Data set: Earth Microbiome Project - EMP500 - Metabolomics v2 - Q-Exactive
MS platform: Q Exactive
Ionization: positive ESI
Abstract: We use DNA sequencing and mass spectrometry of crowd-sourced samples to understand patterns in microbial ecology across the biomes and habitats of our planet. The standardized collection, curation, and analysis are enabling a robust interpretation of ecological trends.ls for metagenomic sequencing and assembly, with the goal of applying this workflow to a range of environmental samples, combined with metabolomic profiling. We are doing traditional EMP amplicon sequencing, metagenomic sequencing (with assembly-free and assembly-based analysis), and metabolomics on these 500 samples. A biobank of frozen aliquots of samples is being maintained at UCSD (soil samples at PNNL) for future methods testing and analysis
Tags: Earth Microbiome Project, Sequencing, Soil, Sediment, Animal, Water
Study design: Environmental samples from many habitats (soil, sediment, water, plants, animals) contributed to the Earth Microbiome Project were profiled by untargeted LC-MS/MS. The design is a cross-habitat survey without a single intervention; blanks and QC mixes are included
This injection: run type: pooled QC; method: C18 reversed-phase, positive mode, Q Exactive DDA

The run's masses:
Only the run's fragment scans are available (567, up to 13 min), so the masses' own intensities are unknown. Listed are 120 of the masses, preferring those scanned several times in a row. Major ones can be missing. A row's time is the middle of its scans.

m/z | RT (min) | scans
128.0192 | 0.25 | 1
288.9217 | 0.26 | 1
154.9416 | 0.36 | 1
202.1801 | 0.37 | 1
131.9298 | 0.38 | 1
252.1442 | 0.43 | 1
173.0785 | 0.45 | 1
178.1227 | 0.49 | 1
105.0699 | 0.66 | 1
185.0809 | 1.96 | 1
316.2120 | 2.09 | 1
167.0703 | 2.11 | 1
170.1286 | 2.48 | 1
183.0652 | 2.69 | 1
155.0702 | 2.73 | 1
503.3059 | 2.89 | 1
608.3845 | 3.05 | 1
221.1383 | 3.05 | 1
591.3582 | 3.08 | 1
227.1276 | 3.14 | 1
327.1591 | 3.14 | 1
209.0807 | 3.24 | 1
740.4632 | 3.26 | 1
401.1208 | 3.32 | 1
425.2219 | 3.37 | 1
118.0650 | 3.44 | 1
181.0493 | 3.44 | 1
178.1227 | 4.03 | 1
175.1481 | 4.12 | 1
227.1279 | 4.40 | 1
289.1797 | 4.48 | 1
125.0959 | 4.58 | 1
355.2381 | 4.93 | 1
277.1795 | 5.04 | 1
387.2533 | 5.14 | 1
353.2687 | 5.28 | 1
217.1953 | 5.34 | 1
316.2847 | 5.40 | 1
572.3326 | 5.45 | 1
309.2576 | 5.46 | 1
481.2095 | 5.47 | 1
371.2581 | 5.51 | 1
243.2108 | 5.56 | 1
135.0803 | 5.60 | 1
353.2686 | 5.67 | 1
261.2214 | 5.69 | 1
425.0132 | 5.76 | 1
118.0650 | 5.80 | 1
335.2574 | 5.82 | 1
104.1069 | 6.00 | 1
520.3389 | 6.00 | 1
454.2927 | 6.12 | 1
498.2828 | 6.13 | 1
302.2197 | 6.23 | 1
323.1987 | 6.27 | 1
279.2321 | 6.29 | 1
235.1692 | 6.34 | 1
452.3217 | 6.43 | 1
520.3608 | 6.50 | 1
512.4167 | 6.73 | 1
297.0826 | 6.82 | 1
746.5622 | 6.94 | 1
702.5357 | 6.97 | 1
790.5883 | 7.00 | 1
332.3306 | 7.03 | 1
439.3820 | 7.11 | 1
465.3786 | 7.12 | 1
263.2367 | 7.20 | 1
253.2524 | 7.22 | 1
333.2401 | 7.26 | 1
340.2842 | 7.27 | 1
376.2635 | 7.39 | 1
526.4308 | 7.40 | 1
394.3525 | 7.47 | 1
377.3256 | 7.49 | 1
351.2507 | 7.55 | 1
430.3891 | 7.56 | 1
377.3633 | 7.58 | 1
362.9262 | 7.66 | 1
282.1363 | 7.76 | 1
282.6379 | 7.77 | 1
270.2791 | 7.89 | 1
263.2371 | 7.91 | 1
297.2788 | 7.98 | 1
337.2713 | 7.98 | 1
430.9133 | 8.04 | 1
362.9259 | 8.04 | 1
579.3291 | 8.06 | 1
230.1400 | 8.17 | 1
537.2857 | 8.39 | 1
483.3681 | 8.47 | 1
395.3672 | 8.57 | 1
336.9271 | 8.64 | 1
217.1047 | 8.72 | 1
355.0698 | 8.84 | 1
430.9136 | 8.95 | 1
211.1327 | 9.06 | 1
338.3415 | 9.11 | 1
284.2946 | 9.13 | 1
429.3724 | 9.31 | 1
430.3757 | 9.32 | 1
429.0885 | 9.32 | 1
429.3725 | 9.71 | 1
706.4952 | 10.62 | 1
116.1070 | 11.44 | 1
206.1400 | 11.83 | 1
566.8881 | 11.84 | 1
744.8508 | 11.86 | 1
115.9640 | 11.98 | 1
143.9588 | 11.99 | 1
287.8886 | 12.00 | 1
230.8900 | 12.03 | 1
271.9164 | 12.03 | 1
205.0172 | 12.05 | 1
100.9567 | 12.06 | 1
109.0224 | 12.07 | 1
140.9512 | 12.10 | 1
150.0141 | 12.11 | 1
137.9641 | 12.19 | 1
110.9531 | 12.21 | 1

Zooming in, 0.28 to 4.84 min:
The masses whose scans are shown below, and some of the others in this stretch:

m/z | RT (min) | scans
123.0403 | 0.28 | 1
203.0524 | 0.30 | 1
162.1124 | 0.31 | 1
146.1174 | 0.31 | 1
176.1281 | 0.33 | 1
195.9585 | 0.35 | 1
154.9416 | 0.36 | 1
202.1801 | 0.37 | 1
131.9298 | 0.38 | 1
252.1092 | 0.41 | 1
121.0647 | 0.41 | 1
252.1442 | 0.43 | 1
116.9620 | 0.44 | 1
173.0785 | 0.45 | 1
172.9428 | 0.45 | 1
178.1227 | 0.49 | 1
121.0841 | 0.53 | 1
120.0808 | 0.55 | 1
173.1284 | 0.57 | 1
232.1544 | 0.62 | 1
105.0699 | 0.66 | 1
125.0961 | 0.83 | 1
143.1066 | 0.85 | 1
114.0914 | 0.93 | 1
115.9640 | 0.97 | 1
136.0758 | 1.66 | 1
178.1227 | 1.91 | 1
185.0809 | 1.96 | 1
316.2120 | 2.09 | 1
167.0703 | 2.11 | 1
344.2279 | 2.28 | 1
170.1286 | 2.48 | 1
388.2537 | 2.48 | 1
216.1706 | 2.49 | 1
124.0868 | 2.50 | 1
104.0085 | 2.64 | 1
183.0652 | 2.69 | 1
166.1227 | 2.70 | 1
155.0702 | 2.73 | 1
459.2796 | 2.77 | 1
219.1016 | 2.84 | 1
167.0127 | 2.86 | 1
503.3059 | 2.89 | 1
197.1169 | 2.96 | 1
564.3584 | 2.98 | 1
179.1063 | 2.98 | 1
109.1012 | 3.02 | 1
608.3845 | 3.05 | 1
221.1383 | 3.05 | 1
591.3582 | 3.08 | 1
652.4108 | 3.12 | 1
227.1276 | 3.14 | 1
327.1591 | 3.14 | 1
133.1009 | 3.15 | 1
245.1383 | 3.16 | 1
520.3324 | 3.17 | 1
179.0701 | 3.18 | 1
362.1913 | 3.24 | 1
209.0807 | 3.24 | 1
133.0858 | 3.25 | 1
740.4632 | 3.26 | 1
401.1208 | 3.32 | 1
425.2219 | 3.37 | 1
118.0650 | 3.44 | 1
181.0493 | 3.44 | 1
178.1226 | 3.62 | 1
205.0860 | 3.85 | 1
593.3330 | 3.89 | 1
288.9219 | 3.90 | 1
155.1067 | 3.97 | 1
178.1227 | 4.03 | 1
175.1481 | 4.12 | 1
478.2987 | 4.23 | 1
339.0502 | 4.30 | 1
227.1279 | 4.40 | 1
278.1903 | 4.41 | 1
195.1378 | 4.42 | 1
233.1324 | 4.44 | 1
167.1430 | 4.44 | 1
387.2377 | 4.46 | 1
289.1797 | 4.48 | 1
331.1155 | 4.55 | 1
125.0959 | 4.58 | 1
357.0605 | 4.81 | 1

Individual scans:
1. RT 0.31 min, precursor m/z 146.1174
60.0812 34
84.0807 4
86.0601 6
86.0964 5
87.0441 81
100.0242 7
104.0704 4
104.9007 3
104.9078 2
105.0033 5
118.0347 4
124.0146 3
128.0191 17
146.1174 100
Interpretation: The ion is C7H16NO2+.
Fragment ions:
  60.0812 C3H10N+
  84.0807 C5H10N+
  86.0601 C4H8NO+
  86.0964 C5H12N+
  87.0441 C4H7O2+
  104.0704 C4H10NO2+
  146.1174 C7H16NO2+ (precursor)
Structure candidates for C7H16NO2 [M]+, most likely first:
  Acetylcholine, CC(=O)OCC[N+](C)(C)C: 0.35
  1-acetyloxyethyl(trimethyl)azanium, CC(=O)OC(C)[N+](C)(C)C: 0.03
  2-formyloxypropyl(trimethyl)azanium, CC(C[N+](C)(C)C)OC=O: 0.03
  Deoxycarnitine, C[N+](C)(C)CCCC(=O)O: 0.03
  other: 0.56

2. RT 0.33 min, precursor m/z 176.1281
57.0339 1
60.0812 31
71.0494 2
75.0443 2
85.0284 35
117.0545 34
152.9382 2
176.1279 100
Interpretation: The ion is C8H18NO3+.
Fragment ions:
  60.0812 C3H10N+
  71.0494 C4H7O+
  75.0443 C3H7O2+
  85.0284 C4H5O2+
  117.0545 C5H9O3+
  176.1279 C8H18NO3+ (precursor)
Structure candidates for C8H18NO3 [M]+, most likely first:
  (3-carboxy-2-methoxypropyl)-trimethylazanium, COC(CC(=O)O)C[N+](C)(C)C: 0.11
  [(2R)-2-hydroxy-4-methoxy-4-oxobutyl]-trimethylazanium, COC(=O)CC(O)C[N+](C)(C)C: 0.04
  other: 0.85

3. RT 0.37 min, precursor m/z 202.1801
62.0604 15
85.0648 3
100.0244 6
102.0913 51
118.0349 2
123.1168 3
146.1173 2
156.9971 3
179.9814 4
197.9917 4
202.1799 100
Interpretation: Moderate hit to 4-Hydroxy-1-(2-hydroxyethyl)-2,2,6,6-tetramethylpiperidine, CC1(C)CC(O)CC(C)(C)N1CCO; C11H23NO2 as [M+H]+. The formula is firmer than the structure.
Fragment ions:
  62.0604 C2H8NO+
  85.0648 C5H9O+
  102.0913 C5H12NO+
  123.1168 C9H15+
  146.1173 C7H16NO2+
  202.1799 C11H24NO2+ (precursor)

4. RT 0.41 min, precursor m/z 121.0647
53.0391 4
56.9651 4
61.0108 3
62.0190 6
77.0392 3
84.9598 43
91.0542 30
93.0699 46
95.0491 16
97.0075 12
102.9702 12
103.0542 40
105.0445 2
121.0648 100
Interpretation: The ion is C8H9O+. May be an in-source fragment.
Fragment ions:
  53.0391 C4H5+
  77.0392 C6H5+
  91.0542 C7H7+
  93.0699 C7H9+
  95.0491 C6H7O+
  103.0542 C8H7+
  121.0648 C8H9O+ (precursor)

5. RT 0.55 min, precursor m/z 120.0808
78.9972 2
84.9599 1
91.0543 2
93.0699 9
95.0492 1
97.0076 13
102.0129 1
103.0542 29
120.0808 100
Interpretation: The ion is C8H10N+.
Fragment ions:
  91.0543 C7H7+
  93.0699 C7H9+
  103.0542 C8H7+
  120.0808 C8H10N+ (precursor)

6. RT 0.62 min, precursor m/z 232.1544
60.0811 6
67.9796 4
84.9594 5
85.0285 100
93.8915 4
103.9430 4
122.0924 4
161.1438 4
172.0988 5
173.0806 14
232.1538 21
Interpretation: acylcarnitine; CAR 4:0; C11H21NO4; [M+H]+.
Fragment ions:
  60.0811 C3H10N+
  85.0285 C4H5O2+
  173.0806 C8H13O4+
  232.1538 C11H22NO4+ (precursor)

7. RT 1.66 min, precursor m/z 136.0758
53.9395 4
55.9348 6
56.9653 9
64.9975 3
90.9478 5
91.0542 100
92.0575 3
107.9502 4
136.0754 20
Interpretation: The ion is C8H10NO+.
Fragment ions:
  91.0542 C7H7+
  136.0754 C8H10NO+ (precursor)

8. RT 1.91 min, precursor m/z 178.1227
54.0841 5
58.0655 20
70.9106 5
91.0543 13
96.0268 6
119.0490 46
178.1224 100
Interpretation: The ion is C11H16NO+.
Fragment ions:
  58.0655 C3H8N+
  91.0543 C7H7+
  119.0490 C8H7O+
  178.1224 C11H16NO+ (precursor)
Structure candidates for C11H16NO [M]+, most likely first:
  (3-formylphenyl)methyl-trimethylazanium, C[N+](C)(C)Cc1cccc(C=O)c1: 0.34
  (2-formylphenyl)methyl-trimethylazanium, C[N+](C)(C)Cc1ccccc1C=O: 0.27
  trimethyl(phenacyl)azanium, C[N+](C)(C)CC(=O)c1ccccc1: 0.16
  (4-formylphenyl)methyl-trimethylazanium, C[N+](C)(C)Cc1ccc(C=O)cc1: 0.04
  other: 0.19

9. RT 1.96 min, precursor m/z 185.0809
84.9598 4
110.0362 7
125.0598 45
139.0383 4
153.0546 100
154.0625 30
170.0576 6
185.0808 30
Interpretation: [M+H]+ of 3,4,5-Trimethoxyphenol (C9H12O4); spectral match. COc1cc(O)cc(OC)c1OC.
Fragment ions:
  125.0598 C7H9O2+
  139.0383 C7H7O3+
  153.0546 C8H9O3+
  154.0625 C8H10O3+•
  185.0808 C9H13O4+ (precursor)

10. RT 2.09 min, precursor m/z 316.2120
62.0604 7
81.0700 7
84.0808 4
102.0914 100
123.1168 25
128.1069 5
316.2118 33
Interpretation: C16H30NO5+; most likely C16H29NO5 as [M+H]+. No structure assigned. Class: Fatty Acyls.
Fragment ions:
  62.0604 C2H8NO+
  81.0700 C6H9+
  102.0914 C5H12NO+
  123.1168 C9H15+
  128.1069 C7H14NO+
  316.2118 C16H30NO5+ (precursor)
Structure candidates for C16H29NO5 [M+H]+, most likely first:
  COC(=O)CCC(=O)OCCN1C(C)(C)CC(O)CC1(C)C: 0.11
  CC1(C)CC(OC(=O)CCCC(=O)O)CC(C)(C)N1CCO (in silico): 0.03
  COC(=O)CCC(=O)OC1CC(C)(C)N(CCO)C(C)(C)C1 (in silico): 0.03
  other: 0.83

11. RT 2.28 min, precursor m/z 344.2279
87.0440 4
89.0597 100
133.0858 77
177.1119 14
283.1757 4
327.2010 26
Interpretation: [M+NH4]+ of C14H30O8: heptaethylene glycol, OCCOCCOCCOCCOCCOCCOCCO. Class: Organooxygen compounds.
Fragment ions:
  87.0440 C4H7O2+
  89.0597 C4H9O2+
  133.0858 C6H13O3+
  177.1119 C8H17O4+
  327.2010 C14H31O8+
Structure candidates for C14H30O8 [M+NH4]+, most likely first:
  heptaethylene glycol, OCCOCCOCCOCCOCCOCCOCCO: 0.96
  other: 0.04

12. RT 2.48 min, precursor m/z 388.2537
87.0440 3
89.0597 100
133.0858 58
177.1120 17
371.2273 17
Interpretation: [M+NH4]+ of C16H34O9: Octaethylene glycol, OCCOCCOCCOCCOCCOCCOCCOCCO. Class: Organooxygen compounds.
Fragment ions:
  89.0597 C4H9O2+
  133.0858 C6H13O3+
  177.1120 C8H17O4+
  371.2273 C16H35O9+
Structure candidates for C16H34O9 [M+NH4]+, most likely first:
  Octaethylene glycol, OCCOCCOCCOCCOCCOCCOCCOCCO: 0.91
  other: 0.09

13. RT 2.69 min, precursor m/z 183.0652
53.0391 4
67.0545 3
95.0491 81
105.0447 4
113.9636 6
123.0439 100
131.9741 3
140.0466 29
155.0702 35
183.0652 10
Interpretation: C9H10O4, seen as [M+H]+. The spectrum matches Syringaldehyde, COc1cc(C=O)cc(OC)c1O (MSI level 2).
Fragment ions:
  53.0391 C4H5+
  67.0545 C5H7+
  95.0491 C6H7O+
  123.0439 C7H7O2+
  140.0466 C7H8O3+•
  155.0702 C8H11O3+
  183.0652 C9H11O4+ (precursor)

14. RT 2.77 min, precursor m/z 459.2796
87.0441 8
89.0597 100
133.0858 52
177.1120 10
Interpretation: [M+H]+ of C20H42O11: decaethylene glycol, OCCOCCOCCOCCOCCOCCOCCOCCOCCOCCO.
Fragment ions:
  87.0441 C4H7O2+
  89.0597 C4H9O2+
  133.0858 C6H13O3+
  177.1120 C8H17O4+
Structure candidates for C20H42O11 [M+H]+, most likely first:
  decaethylene glycol, OCCOCCOCCOCCOCCOCCOCCOCCOCCOCCO: 0.92
  other: 0.08

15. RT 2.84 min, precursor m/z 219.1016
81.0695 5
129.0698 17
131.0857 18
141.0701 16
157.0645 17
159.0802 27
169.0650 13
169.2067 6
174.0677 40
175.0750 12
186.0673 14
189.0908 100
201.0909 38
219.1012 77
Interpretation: The ion is C13H15O3+.
Fragment ions:
  81.0695 C6H9+
  129.0698 C10H9+
  131.0857 C10H11+
  141.0701 C11H9+
  157.0645 C11H9O+
  159.0802 C11H11O+
  169.0650 C12H9O+
  174.0677 C11H10O2+•
  175.0750 C11H11O2+
  186.0673 C12H10O2+•
  189.0908 C12H13O2+
  201.0909 C13H13O2+
  219.1012 C13H15O3+ (precursor)

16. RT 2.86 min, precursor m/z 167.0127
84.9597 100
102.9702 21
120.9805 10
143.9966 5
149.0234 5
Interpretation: Reads as calcium adduct ion (CaC5H7N2O2+).

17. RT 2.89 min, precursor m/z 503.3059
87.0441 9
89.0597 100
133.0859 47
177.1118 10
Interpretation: Level 2: undecaethylene glycol | C22H46O12 | [M+H]+ | OCCOCCOCCOCCOCCOCCOCCOCCOCCOCCOCCO.
Fragment ions:
  87.0441 C4H7O2+
  89.0597 C4H9O2+
  133.0859 C6H13O3+
  177.1118 C8H17O4+

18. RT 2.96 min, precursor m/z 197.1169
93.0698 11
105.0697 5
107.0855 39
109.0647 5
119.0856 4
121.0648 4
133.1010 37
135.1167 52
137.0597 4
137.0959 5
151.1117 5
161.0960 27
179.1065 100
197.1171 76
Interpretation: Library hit: Loliolide; C11H16O3; [M+H]+; CC1(C)CC(O)CC2(C)OC(=O)C=C12.
Fragment ions:
  93.0698 C7H9+
  105.0697 C8H9+
  107.0855 C8H11+
  109.0647 C7H9O+
  119.0856 C9H11+
  121.0648 C8H9O+
  133.1010 C10H13+
  135.1167 C10H15+
  137.0597 C8H9O2+
  137.0959 C9H13O+
  151.1117 C10H15O+
  161.0960 C11H13O+
  179.1065 C11H15O2+
  197.1171 C11H17O3+ (precursor)

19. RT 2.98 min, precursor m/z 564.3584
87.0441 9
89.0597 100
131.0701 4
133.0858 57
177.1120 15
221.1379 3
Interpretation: [M+NH4]+, C24H50O13, OCCOCCOCCOCCOCCOCCOCCOCCOCCOCCOCCOCCO, dodecaethylene glycol [level 2]. (Organic oxygen compounds / Organooxygen compounds).
Fragment ions:
  87.0441 C4H7O2+
  89.0597 C4H9O2+
  131.0701 C6H11O3+
  133.0858 C6H13O3+
  177.1120 C8H17O4+
  221.1379 C10H21O5+

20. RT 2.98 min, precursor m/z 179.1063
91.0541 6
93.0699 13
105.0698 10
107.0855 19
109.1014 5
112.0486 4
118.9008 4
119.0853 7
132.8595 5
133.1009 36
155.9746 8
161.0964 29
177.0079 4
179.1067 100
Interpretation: Appears at about the same time as scan 18, and the two masses fit one molecule, C11H16O3, as [M+H]+ there and [M+H-H2O]+ here. That would make the ion C11H15O2+.
Fragment ions:
  91.0541 C7H7+
  93.0699 C7H9+
  105.0698 C8H9+
  107.0855 C8H11+
  109.1014 C8H13+
  119.0853 C9H11+
  133.1009 C10H13+
  161.0964 C11H13O+
  179.1067 C11H15O2+ (precursor)

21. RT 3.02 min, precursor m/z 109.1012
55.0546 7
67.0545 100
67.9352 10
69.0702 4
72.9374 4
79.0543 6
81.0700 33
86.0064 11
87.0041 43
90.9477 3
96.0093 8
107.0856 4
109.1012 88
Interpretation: The ion is C8H13+.
Fragment ions:
  55.0546 C4H7+
  67.0545 C5H7+
  79.0543 C6H7+
  81.0700 C6H9+
  109.1012 C8H13+ (precursor)

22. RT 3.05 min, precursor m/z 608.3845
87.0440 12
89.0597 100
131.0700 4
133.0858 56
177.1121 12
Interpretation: [M+NH4]+ of C26H54O14. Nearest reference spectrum HO-PEG13-OH, OCCOCCOCCOCCOCCOCCOCCOCCOCCOCCOCCOCCOCCO; the fit is partial, so an isomer is as likely.
Fragment ions:
  87.0440 C4H7O2+
  89.0597 C4H9O2+
  133.0858 C6H13O3+
  177.1121 C8H17O4+

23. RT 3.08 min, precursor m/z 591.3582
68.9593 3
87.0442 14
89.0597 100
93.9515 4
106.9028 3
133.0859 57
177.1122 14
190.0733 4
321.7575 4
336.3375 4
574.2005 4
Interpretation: Comes out with scan 22, and together they fit one molecule, C26H54O14, as [M+NH4]+ there and [M+H]+ here. [M+H]+ of C26H54O14: HO-PEG13-OH, OCCOCCOCCOCCOCCOCCOCCOCCOCCOCCOCCOCCOCCO. Class: Organooxygen compounds.
Fragment ions:
  87.0442 C4H7O2+
  89.0597 C4H9O2+
  133.0859 C6H13O3+
  177.1122 C8H17O4+
Structure candidates for C26H54O14 [M+H]+, most likely first:
  HO-PEG13-OH, OCCOCCOCCOCCOCCOCCOCCOCCOCCOCCOCCOCCOCCO: 0.96
  other: 0.04

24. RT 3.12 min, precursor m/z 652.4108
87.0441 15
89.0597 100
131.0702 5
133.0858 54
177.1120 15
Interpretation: Tentative: HO-PEG14-OH (C28H58O15, [M+NH4]+), OCCOCCOCCOCCOCCOCCOCCOCCOCCOCCOCCOCCOCCOCCO, or a close isomer.
Fragment ions:
  87.0441 C4H7O2+
  89.0597 C4H9O2+
  131.0702 C6H11O3+
  133.0858 C6H13O3+
  177.1120 C8H17O4+

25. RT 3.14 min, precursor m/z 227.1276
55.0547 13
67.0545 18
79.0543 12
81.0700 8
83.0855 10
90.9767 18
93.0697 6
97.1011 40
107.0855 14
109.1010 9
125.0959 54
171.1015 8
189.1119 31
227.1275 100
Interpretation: The ion is C12H19O4+.
Fragment ions:
  55.0547 C4H7+
  67.0545 C5H7+
  79.0543 C6H7+
  81.0700 C6H9+
  83.0855 C6H11+
  93.0697 C7H9+
  97.1011 C7H13+
  107.0855 C8H11+
  109.1010 C8H13+
  125.0959 C8H13O+
  171.1015 C9H15O3+
  189.1119 C9H17O4+
  227.1275 C12H19O4+ (precursor)

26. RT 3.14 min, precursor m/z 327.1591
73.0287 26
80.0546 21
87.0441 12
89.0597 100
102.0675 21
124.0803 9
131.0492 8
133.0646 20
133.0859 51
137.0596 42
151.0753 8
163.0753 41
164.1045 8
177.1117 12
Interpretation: The ion is C20H23O4+.
Fragment ions:
  73.0287 C3H5O2+
  87.0441 C4H7O2+
  131.0492 C9H7O+
  133.0646 C9H9O+
  137.0596 C8H9O2+
  151.0753 C9H11O2+
  163.0753 C10H11O2+

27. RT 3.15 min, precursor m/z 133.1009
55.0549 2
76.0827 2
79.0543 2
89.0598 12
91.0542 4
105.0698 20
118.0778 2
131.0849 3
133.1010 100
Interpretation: The ion is C10H13+.
Fragment ions:
  55.0549 C4H7+
  79.0543 C6H7+
  91.0542 C7H7+
  105.0698 C8H9+
  133.1010 C10H13+ (precursor)

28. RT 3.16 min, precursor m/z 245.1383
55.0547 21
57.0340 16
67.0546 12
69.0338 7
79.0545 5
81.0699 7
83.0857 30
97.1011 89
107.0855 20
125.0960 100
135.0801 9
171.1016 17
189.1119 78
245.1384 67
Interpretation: The ion is C12H21O5+.
Fragment ions:
  55.0547 C4H7+
  57.0340 C3H5O+
  67.0546 C5H7+
  69.0338 C4H5O+
  79.0545 C6H7+
  81.0699 C6H9+
  83.0857 C6H11+
  97.1011 C7H13+
  107.0855 C8H11+
  125.0960 C8H13O+
  135.0801 C9H11O+
  171.1016 C9H15O3+
  189.1119 C9H17O4+
  245.1384 C12H21O5+ (precursor)

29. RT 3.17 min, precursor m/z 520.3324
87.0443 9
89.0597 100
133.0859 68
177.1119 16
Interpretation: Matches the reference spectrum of undecaethylene glycol. Formula C22H46O12, ion [M+NH4]+, structure C(O)COCCOCCOCCOCCOCCOCCOCCOCCOCCOCCO. Class: Organic oxygen compounds > Organooxygen compounds.
Fragment ions:
  87.0443 C4H7O2+
  89.0597 C4H9O2+
  133.0859 C6H13O3+
  177.1119 C8H17O4+

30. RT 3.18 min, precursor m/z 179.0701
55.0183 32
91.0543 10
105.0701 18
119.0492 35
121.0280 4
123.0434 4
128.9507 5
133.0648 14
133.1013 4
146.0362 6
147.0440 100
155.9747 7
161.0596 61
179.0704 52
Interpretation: [M+H]+, C10H10O3, COc1cc(C=CC=O)ccc1O, Coniferyl aldehyde [level 2]. (Phenols).
Fragment ions:
  55.0183 C3H3O+
  91.0543 C7H7+ benzyl/tropylium
  105.0701 C8H9+
  119.0492 C8H7O+
  123.0434 C7H7O2+
  133.0648 C9H9O+
  147.0440 C9H7O2+ coumaroyl acylium
  161.0596 C10H9O2+
  179.0704 C10H11O3+ (precursor)

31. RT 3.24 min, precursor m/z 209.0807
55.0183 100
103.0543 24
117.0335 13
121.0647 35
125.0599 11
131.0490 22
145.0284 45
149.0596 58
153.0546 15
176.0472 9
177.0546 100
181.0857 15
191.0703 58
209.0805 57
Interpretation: [M+H]+ of Sinapaldehyde (C11H12O4); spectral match. COc1cc(C=CC=O)cc(OC)c1O. Class: Benzenoids / Phenols.
Fragment ions:
  55.0183 C3H3O+
  103.0543 C8H7+
  117.0335 C8H5O+
  121.0647 C8H9O+
  131.0490 C9H7O+
  145.0284 C9H5O2+
  149.0596 C9H9O2+
  153.0546 C8H9O3+
  177.0546 C10H9O3+ feruloyl acylium
  191.0703 C11H11O3+
  209.0805 C11H13O4+ (precursor)

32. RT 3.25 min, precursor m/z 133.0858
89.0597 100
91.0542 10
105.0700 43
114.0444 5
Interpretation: The ion is C6H13O3+.
Fragment ions:
  89.0597 C4H9O2+

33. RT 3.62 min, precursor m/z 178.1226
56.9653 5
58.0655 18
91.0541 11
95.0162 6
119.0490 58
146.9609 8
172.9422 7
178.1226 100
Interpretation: The ion is C11H16NO+.
Fragment ions:
  58.0655 C3H8N+
  91.0541 C7H7+
  119.0490 C8H7O+
  178.1226 C11H16NO+ (precursor)
Structure candidates for C11H16NO [M]+, most likely first:
  (3-formylphenyl)methyl-trimethylazanium, C[N+](C)(C)Cc1cccc(C=O)c1: 0.34
  (2-formylphenyl)methyl-trimethylazanium, C[N+](C)(C)Cc1ccccc1C=O: 0.27
  trimethyl(phenacyl)azanium, C[N+](C)(C)CC(=O)c1ccccc1: 0.16
  (4-formylphenyl)methyl-trimethylazanium, C[N+](C)(C)Cc1ccc(C=O)cc1: 0.04
  other: 0.19

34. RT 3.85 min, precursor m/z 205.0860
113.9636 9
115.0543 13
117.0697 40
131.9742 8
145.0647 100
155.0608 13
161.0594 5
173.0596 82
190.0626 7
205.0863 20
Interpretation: The ion is C12H13O3+. Class: Naphthalenes.
Fragment ions:
  115.0543 C9H7+
  117.0697 C9H9+
  145.0647 C10H9O+
  161.0594 C10H9O2+
  173.0596 C11H9O2+
  205.0863 C12H13O3+ (precursor)

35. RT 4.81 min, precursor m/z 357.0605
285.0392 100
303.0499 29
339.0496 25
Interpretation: The ion is C18H13O8+.
Fragment ions:
  285.0392 C15H9O6+
  303.0499 C15H11O7+
  339.0496 C18H11O7+

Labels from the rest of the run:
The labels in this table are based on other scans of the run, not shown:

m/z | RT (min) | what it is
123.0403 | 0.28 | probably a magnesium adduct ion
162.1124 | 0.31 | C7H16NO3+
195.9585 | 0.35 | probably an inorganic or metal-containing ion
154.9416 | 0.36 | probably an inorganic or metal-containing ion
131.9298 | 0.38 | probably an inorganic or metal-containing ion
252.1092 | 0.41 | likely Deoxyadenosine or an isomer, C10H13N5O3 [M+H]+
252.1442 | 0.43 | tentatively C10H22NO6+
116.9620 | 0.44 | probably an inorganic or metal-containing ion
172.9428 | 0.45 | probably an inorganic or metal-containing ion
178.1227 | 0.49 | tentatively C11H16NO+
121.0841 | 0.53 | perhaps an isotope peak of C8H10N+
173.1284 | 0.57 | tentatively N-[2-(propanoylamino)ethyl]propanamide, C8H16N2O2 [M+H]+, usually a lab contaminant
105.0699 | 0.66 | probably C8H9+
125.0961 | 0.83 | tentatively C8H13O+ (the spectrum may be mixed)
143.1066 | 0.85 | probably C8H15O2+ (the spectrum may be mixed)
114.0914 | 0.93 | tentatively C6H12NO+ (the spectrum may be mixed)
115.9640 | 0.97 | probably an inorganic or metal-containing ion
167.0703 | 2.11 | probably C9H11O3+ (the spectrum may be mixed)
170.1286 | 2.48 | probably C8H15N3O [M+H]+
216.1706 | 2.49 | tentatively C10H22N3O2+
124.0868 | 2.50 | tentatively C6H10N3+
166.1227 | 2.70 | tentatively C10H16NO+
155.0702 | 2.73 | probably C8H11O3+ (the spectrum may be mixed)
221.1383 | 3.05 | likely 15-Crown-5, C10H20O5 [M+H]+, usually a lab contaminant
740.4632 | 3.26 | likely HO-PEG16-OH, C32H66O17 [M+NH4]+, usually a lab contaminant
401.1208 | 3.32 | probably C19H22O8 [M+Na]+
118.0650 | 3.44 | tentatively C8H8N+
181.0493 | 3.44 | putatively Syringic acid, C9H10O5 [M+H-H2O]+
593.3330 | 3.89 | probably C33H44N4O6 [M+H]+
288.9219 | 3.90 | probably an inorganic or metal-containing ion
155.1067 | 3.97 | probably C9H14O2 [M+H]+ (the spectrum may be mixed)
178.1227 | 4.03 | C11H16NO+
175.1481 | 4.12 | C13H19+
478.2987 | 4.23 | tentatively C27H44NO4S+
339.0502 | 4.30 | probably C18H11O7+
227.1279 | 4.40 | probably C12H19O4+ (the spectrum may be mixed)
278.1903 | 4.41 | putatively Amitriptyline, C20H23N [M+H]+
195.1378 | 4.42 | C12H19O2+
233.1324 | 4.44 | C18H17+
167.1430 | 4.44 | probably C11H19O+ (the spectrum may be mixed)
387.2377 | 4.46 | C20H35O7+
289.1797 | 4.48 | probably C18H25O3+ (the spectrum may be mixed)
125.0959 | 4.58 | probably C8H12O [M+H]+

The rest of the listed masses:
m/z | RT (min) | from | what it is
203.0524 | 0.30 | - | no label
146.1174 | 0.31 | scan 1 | C7H16NO2+
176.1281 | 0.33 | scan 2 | C8H18NO3+
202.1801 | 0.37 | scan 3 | tentatively 4-Hydroxy-1-(2-hydroxyethyl)-2,2,6,6-tetramethylpiperidine or an isomer, C11H23NO2 [M+H]+, usually a lab contaminant
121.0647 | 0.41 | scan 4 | C8H9O+
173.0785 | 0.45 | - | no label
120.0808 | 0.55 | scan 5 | C8H10N+
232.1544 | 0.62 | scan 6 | CAR 4:0, C11H21NO4 [M+H]+
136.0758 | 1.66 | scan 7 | C8H10NO+
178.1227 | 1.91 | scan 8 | C11H16NO+
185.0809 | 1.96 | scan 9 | putatively 3,4,5-Trimethoxyphenol, C9H12O4 [M+H]+
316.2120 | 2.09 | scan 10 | probably C16H29NO5 [M+H]+
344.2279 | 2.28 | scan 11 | heptaethylene glycol, C14H30O8 [M+NH4]+, usually a lab contaminant
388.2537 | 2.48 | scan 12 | Octaethylene glycol, C16H34O9 [M+NH4]+, usually a lab contaminant
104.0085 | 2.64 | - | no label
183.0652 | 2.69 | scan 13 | putatively Syringaldehyde, C9H10O4 [M+H]+
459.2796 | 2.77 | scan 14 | decaethylene glycol, C20H42O11 [M+H]+, usually a lab contaminant
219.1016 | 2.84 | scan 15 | C13H15O3+
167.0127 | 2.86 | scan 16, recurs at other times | probably a calcium adduct ion (perhaps background, or a peak's tail)
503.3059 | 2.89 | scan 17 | putatively undecaethylene glycol, C22H46O12 [M+H]+, usually a lab contaminant
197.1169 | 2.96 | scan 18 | putatively Loliolide, C11H16O3 [M+H]+
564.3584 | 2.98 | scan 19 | putatively dodecaethylene glycol, C24H50O13 [M+NH4]+, usually a lab contaminant
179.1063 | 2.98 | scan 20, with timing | probably [M+H-H2O]+ of the molecule that gives 197.1169 (putatively Loliolide)
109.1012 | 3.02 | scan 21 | C8H13+
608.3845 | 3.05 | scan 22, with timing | probably [M+NH4]+ of the molecule that gives 591.3582 (HO-PEG13-OH), usually a lab contaminant
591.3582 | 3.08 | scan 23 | HO-PEG13-OH, C26H54O14 [M+H]+, usually a lab contaminant
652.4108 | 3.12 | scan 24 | tentatively HO-PEG14-OH or an isomer, C28H58O15 [M+NH4]+, usually a lab contaminant
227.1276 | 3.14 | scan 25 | C12H19O4+
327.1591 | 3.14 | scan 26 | C20H23O4+
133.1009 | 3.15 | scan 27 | C10H13+
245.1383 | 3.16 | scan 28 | C12H21O5+
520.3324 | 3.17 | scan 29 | putatively undecaethylene glycol, C22H46O12 [M+NH4]+, usually a lab contaminant
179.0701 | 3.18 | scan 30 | putatively Coniferyl aldehyde, C10H10O3 [M+H]+
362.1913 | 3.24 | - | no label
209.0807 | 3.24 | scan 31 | putatively Sinapaldehyde, C11H12O4 [M+H]+
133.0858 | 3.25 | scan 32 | C6H13O3+
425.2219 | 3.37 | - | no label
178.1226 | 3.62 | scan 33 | C11H16NO+
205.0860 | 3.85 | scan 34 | C12H13O3+
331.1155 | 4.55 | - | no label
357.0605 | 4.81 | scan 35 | C18H13O8+

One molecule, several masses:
- At 2.96 min, 2 masses probably come from one molecule, putatively Loliolide (C11H16O3): 197.1169 [M+H]+ and 179.1063 [M+H-H2O]+.
- At 3.08 min, 2 masses probably come from one molecule, HO-PEG13-OH (C26H54O14), usually a lab contaminant: 591.3582 [M+H]+ and 608.3845 [M+NH4]+.